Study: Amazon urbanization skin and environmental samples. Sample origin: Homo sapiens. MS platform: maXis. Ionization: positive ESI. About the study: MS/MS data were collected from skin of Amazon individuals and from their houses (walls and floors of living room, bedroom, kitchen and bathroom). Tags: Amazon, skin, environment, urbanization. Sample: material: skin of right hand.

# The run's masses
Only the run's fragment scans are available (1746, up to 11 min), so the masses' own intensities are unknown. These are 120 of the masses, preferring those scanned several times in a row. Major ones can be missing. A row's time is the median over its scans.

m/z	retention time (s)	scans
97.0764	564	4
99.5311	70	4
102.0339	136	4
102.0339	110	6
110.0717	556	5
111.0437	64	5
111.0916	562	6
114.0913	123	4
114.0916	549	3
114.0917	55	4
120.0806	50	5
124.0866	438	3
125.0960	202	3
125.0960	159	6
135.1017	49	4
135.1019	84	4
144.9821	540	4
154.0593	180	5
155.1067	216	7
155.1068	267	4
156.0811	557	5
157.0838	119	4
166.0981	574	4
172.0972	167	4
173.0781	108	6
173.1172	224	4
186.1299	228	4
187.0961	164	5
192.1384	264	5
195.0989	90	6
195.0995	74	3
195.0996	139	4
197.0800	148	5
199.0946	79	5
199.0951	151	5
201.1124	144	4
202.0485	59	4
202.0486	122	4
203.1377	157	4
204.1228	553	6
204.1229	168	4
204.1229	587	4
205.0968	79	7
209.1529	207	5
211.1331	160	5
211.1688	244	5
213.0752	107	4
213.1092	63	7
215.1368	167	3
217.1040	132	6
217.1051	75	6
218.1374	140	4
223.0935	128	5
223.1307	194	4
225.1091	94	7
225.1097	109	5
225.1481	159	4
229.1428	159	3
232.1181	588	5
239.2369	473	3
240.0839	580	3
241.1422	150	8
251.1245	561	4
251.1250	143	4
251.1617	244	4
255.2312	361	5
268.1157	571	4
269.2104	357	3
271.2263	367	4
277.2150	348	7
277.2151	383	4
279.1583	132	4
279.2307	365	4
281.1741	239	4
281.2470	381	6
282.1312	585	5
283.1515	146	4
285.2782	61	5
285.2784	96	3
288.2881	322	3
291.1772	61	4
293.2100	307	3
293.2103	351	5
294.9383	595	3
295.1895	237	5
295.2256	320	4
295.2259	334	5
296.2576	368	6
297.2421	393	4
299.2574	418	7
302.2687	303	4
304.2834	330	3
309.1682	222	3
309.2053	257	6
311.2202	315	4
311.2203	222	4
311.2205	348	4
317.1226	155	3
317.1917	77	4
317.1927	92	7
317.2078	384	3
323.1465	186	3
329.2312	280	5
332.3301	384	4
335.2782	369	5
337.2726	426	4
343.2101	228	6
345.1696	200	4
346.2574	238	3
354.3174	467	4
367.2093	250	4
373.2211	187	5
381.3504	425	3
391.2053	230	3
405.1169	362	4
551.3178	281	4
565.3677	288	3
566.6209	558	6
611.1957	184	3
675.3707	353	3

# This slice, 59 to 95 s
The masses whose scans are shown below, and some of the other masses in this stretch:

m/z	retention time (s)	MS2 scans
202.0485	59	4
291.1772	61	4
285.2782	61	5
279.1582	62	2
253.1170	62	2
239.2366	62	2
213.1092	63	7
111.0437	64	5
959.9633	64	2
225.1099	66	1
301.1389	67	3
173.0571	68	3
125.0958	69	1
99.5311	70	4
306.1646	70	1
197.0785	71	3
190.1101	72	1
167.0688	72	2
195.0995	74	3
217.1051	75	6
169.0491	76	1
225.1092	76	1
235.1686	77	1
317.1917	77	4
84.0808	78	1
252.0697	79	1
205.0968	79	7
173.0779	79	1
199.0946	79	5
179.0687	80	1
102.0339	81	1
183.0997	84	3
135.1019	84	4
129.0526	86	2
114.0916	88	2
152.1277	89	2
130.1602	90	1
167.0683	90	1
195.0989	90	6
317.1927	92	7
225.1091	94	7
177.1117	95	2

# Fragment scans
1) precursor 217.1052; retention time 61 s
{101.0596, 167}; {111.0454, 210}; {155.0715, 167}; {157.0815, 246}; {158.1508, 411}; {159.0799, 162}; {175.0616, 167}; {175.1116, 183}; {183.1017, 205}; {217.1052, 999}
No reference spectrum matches. No formula scored well.

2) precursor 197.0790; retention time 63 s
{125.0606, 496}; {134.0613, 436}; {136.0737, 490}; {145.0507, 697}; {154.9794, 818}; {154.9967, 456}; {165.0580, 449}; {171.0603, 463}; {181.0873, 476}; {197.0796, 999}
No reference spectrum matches. No formula scored well. Small ions: 125.0606 C7H9O2+.

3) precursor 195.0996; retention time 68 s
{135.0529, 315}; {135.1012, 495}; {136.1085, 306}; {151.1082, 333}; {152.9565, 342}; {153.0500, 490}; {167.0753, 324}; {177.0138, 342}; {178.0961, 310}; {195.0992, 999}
Tentative composition C9H16NaO3+. Another ion of the same compound would help confirm this. Some main peaks are unassigned, so the spectrum may be mixed.

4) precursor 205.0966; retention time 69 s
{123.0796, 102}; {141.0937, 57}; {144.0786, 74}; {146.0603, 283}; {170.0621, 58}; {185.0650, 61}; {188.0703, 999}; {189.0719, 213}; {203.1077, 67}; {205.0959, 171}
Likely 2-(1H-indol-3-ylmethylamino)acetic acid, O=C(O)CNCc1c[nH]c2ccccc12 (C11H12N2O2, [M+H]+). Confidence 0.80.
Peaks: 205.0959 = C11H13N2O2+ precursor; 188.0703 = C11H10NO2+; 146.0603 = C9H8NO+; 123.0796 = C8H11O+
Ranked candidates for C11H12N2O2 [M+H]+: 2-(1H-indol-3-ylmethylamino)acetic acid, O=C(O)CNCc1c[nH]c2ccccc12: 80%; Tryptophan, NC(Cc1c[nH]c2ccccc12)C(=O)O: 12%; not listed: 8%

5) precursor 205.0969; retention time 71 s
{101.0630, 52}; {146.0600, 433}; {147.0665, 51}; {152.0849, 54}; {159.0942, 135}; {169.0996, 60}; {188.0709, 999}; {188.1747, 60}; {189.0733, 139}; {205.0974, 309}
Likely 2-(1H-indol-3-ylmethylamino)acetic acid, O=C(O)CNCc1c[nH]c2ccccc12 (C11H12N2O2, [M+H]+). A better scan would help confirm this. Confidence 0.75.
Peaks: 205.0974 = C11H13N2O2+ precursor; 188.0709 = C11H10NO2+; 146.0600 = C9H8NO+
Ranked candidates for C11H12N2O2 [M+H]+: 2-(1H-indol-3-ylmethylamino)acetic acid, O=C(O)CNCc1c[nH]c2ccccc12: 75%; Tryptophan, NC(Cc1c[nH]c2ccccc12)C(=O)O: 11%; not listed: 14%

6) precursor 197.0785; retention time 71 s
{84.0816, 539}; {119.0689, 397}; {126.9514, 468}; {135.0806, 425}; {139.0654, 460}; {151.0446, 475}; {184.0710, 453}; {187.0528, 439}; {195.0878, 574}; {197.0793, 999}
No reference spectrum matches. No formula scored well.

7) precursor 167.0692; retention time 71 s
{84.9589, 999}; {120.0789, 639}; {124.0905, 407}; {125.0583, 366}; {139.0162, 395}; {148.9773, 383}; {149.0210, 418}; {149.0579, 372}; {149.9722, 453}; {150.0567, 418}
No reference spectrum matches. No formula scored well. Precursor loses H2O to 149.0579, C2H2O to 125.0583.

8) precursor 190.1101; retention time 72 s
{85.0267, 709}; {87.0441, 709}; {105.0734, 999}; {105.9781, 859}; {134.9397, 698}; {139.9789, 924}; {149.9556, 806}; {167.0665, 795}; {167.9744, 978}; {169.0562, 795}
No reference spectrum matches. No formula scored well.

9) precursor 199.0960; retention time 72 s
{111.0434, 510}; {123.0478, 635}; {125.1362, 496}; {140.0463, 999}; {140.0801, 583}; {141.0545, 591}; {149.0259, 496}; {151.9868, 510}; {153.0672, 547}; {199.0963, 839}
Tentative composition C10H15O4+. Some main peaks are unassigned, so the spectrum may be mixed.

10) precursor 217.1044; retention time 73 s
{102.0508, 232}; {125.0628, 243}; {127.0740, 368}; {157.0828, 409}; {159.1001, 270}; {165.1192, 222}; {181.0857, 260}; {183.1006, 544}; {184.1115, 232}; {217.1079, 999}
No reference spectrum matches. No formula scored well. Precursor loses C2H4O2 to 157.0828.

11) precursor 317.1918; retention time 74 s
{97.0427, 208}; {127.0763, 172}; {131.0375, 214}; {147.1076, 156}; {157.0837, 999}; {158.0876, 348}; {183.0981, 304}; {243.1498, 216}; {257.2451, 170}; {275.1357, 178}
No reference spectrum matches. No formula scored well. Small ions: 127.0763 C7H11O2+.

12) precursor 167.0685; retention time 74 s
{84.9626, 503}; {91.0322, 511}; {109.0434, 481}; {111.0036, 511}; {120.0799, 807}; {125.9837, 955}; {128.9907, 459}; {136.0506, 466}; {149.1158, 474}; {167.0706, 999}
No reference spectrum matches. No formula scored well.

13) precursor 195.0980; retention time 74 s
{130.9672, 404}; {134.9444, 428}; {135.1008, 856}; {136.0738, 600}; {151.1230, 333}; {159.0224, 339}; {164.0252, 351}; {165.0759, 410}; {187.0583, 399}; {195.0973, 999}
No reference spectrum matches. No formula scored well.

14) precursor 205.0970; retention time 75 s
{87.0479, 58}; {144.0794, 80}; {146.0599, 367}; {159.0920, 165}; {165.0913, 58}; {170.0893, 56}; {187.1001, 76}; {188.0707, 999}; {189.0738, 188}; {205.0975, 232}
The ion is C11H13N2O2+. Confidence 1.00.
Peaks: 205.0975 = C11H13N2O2+ precursor; 188.0707 = C11H10NO2+; 165.0913 = C10H13O2+; 159.0920 = C10H11N2+; 146.0599 = C9H8NO+
Ranked candidates for C11H12N2O2 [M+H]+: Tryptophan, NC(Cc1c[nH]c2ccccc12)C(=O)O: 24%; 2-(1H-indol-3-ylmethylamino)acetic acid, O=C(O)CNCc1c[nH]c2ccccc12: 4%; not listed: 72%

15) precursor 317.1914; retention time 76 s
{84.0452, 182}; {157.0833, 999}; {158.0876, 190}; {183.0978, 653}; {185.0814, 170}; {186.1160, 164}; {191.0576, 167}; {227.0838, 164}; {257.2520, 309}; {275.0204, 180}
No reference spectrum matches. No formula scored well. Small ions: 84.0452 C4H6NO+. Often a marker: 84.0452 (glutamate or glutamine fragment); isomers are possible.

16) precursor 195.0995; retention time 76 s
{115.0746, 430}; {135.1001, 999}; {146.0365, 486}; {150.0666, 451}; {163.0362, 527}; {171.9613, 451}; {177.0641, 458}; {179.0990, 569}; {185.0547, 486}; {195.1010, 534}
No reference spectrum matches. No formula scored well.

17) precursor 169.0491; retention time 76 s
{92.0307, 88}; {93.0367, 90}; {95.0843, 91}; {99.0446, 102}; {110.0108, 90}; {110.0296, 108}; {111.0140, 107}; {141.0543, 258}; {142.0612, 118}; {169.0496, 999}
Tentative composition C8H9O4+.

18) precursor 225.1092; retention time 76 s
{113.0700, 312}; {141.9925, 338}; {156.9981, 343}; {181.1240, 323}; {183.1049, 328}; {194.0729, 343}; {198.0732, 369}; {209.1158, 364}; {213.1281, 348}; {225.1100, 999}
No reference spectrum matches. No formula scored well.

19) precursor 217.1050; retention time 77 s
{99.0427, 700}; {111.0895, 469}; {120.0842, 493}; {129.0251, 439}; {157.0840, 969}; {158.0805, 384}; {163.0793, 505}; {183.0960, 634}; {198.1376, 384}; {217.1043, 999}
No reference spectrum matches. No formula scored well. Precursor loses C2H4O2 to 157.0840.

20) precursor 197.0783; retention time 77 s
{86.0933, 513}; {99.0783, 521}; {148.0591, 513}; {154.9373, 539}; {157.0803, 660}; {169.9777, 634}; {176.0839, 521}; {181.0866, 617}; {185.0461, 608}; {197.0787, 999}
Tentative composition C8H14NaO4+. This spectrum alone may not be enough to confirm it. Some main peaks are unassigned, so the spectrum may be mixed.

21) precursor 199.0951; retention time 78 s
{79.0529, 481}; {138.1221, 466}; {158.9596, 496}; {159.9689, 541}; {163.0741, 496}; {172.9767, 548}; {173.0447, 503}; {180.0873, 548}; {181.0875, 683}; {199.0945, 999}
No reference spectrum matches. No formula scored well. Precursor loses 2 H2O to 163.0741.

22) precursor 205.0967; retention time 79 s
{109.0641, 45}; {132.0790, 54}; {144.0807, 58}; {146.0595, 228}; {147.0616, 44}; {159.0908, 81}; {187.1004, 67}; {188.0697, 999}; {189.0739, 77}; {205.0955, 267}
[M+H]+ of C11H12N2O2; best candidate, uncertain: 2-(1H-indol-3-ylmethylamino)acetic acid, O=C(O)CNCc1c[nH]c2ccccc12. A better scan would help confirm this. Confidence 0.59.
Peaks: 188.0697 = C11H10NO2+; 159.0908 = C10H11N2+; 146.0595 = C9H8NO+; 144.0807 = C10H10N+; 109.0641 = C7H9O+
Ranked candidates for C11H12N2O2 [M+H]+: 2-(1H-indol-3-ylmethylamino)acetic acid, O=C(O)CNCc1c[nH]c2ccccc12: 59%; Tryptophan, NC(Cc1c[nH]c2ccccc12)C(=O)O: 10%; not listed: 31%

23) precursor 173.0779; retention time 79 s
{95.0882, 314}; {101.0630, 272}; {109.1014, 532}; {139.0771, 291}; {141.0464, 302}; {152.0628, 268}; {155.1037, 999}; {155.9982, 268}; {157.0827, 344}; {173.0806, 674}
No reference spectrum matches. No formula scored well.

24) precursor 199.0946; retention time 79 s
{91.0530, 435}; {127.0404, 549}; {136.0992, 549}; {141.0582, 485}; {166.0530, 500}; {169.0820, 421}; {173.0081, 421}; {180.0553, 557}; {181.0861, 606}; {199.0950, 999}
Tentative composition C8H16NaO4+. Another ion of the same compound would help confirm this. Some main peaks are unassigned, so the spectrum may be mixed.

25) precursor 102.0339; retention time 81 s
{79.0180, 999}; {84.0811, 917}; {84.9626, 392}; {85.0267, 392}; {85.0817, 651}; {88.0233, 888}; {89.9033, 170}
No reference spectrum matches. No formula scored well.

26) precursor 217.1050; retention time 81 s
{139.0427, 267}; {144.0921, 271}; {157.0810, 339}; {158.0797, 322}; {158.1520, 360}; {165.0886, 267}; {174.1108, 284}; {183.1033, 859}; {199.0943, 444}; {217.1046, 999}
Tentative composition C6H13N6O3+. Some main peaks are unassigned, so the spectrum may be mixed.

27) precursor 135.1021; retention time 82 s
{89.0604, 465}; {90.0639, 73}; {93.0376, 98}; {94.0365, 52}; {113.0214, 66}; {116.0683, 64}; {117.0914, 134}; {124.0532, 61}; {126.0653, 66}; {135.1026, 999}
C6H15O3+; most likely C6H14O3 as [M+H]+. No structure assigned. Confidence 0.86.
Peaks: 135.1026 = C6H15O3+ precursor; 117.0914 = C6H13O2+; 89.0604 = C4H9O2+
Ranked candidates for C6H14O3 [M+H]+: 2-(2-Ethoxyethoxy)ethanol, CCOCCOCCO: 17%; not listed: 83%

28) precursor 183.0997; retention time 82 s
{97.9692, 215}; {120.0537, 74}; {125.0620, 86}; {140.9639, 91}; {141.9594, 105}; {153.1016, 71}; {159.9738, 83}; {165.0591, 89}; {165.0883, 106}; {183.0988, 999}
Tentative composition C6H11N6O+. A better scan would help confirm this.

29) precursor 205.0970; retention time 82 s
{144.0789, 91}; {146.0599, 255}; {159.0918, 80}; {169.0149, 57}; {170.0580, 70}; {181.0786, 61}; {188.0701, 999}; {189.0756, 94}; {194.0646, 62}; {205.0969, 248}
[M+H]+ of C11H12N2O2; best candidate, uncertain: 2-(1H-indol-3-ylmethylamino)acetic acid, O=C(O)CNCc1c[nH]c2ccccc12. Confidence 0.63.
Peaks: 205.0969 = C11H13N2O2+ precursor; 188.0701 = C11H10NO2+; 159.0918 = C10H11N2+; 146.0599 = C9H8NO+
Ranked candidates for C11H12N2O2 [M+H]+: 2-(1H-indol-3-ylmethylamino)acetic acid, O=C(O)CNCc1c[nH]c2ccccc12: 63%; Tryptophan, NC(Cc1c[nH]c2ccccc12)C(=O)O: 11%; not listed: 26%

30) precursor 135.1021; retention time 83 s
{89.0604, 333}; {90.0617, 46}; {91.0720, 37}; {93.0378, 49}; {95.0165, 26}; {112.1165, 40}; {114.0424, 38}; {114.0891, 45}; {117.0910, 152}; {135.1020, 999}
C6H15O3+; most likely C6H14O3 as [M+H]+. No structure assigned. A better scan would help confirm this. Confidence 0.77.
Peaks: 135.1020 = C6H15O3+ precursor; 117.0910 = C6H13O2+; 89.0604 = C4H9O2+
Ranked candidates for C6H14O3 [M+H]+: 2-(2-Ethoxyethoxy)ethanol, CCOCCOCCO: 35%; not listed: 65%

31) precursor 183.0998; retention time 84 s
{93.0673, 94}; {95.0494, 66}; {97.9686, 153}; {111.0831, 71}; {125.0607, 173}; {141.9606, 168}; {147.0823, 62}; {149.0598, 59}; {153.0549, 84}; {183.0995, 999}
Tentative composition C6H11N6O+. A better scan would help confirm this.

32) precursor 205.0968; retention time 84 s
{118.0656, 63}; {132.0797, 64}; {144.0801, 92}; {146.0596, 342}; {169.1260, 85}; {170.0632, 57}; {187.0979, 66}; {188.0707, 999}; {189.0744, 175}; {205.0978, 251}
C11H13N2O2+; most likely C11H12N2O2 as [M+H]+. No structure assigned. Confidence 0.87.
Peaks: 205.0978 = C11H13N2O2+ precursor; 188.0707 = C11H10NO2+; 146.0596 = C9H8NO+; 144.0801 = C10H10N+; 132.0797 = C9H10N+; 118.0656 = C8H8N+
Ranked candidates for C11H12N2O2 [M+H]+: 2-(1H-indol-3-ylmethylamino)acetic acid, O=C(O)CNCc1c[nH]c2ccccc12: 13%; Tryptophan, NC(Cc1c[nH]c2ccccc12)C(=O)O: 12%; not listed: 75%

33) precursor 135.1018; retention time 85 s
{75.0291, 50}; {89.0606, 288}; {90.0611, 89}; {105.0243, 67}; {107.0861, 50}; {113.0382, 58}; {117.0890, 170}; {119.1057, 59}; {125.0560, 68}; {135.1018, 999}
C6H15O3+; most likely C6H14O3 as [M+H]+. No structure assigned.

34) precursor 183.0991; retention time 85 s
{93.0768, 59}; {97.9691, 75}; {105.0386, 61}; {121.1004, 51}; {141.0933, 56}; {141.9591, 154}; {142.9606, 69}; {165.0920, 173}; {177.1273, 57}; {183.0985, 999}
Tentative composition C6H11N6O+. A better scan would help confirm this.

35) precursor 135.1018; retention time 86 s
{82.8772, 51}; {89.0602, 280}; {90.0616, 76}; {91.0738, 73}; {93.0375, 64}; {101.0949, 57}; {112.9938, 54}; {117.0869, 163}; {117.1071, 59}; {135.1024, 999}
C6H15O3+; most likely C6H14O3 as [M+H]+. No structure assigned.

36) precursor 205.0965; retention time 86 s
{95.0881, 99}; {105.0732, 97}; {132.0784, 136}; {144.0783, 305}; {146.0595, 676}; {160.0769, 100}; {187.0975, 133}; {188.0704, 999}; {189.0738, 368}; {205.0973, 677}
C11H13N2O2+; most likely C11H12N2O2 as [M+H]+. No structure assigned. A better scan would help confirm this. Confidence 0.81.
Peaks: 205.0973 = C11H13N2O2+ precursor; 188.0704 = C11H10NO2+; 146.0595 = C9H8NO+
Ranked candidates for C11H12N2O2 [M+H]+: 2-(1H-indol-3-ylmethylamino)acetic acid, O=C(O)CNCc1c[nH]c2ccccc12: 12%; Tryptophan, NC(Cc1c[nH]c2ccccc12)C(=O)O: 11%; not listed: 77%

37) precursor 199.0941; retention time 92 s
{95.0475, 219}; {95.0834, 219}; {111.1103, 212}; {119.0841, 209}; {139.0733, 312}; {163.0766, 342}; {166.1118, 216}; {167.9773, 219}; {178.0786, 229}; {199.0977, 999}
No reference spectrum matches. No formula scored well. Precursor loses C2H4O2 to 139.0733.

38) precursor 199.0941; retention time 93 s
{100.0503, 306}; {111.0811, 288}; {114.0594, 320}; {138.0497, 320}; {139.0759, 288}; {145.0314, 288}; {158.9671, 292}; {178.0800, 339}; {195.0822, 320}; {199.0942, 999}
The ion is C8H16NaO4+. Another ion of the same compound would help confirm this. Some main peaks are unassigned, so the spectrum may be mixed.

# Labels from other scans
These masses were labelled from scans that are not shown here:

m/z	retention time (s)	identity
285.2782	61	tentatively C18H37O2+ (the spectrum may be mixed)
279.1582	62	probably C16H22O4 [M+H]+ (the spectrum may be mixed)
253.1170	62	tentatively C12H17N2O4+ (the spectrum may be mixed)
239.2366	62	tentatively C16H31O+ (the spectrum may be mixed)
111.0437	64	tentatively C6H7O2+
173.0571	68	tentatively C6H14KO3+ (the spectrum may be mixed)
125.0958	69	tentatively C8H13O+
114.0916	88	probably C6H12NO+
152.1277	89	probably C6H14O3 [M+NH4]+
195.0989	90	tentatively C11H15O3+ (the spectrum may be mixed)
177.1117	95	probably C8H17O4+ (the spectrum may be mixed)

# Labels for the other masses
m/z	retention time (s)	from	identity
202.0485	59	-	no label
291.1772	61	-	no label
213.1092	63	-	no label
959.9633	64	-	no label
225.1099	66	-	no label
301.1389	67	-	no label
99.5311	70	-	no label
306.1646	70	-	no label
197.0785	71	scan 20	tentatively C8H14NaO4+ (the spectrum may be mixed)
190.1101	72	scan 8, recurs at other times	no label (perhaps background, or a peak's tail)
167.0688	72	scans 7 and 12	no label
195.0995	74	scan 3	tentatively C9H16NaO3+ (the spectrum may be mixed)
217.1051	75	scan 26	tentatively C6H13N6O3+ (the spectrum may be mixed)
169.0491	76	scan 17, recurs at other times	tentatively C8H9O4+ (perhaps background, or a peak's tail)
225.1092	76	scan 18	no label
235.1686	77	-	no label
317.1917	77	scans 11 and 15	no label
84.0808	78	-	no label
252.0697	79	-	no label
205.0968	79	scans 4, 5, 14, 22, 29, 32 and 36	likely 2-(1H-indol-3-ylmethylamino)acetic acid, C11H12N2O2 [M+H]+
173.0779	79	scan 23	no label
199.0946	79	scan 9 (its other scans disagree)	tentatively C10H15O4+ (the spectrum may be mixed)
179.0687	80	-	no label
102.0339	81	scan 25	no label
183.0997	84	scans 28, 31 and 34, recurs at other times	tentatively C6H11N6O+ (perhaps background, or a peak's tail)
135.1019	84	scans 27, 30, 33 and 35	probably C6H14O3 [M+H]+
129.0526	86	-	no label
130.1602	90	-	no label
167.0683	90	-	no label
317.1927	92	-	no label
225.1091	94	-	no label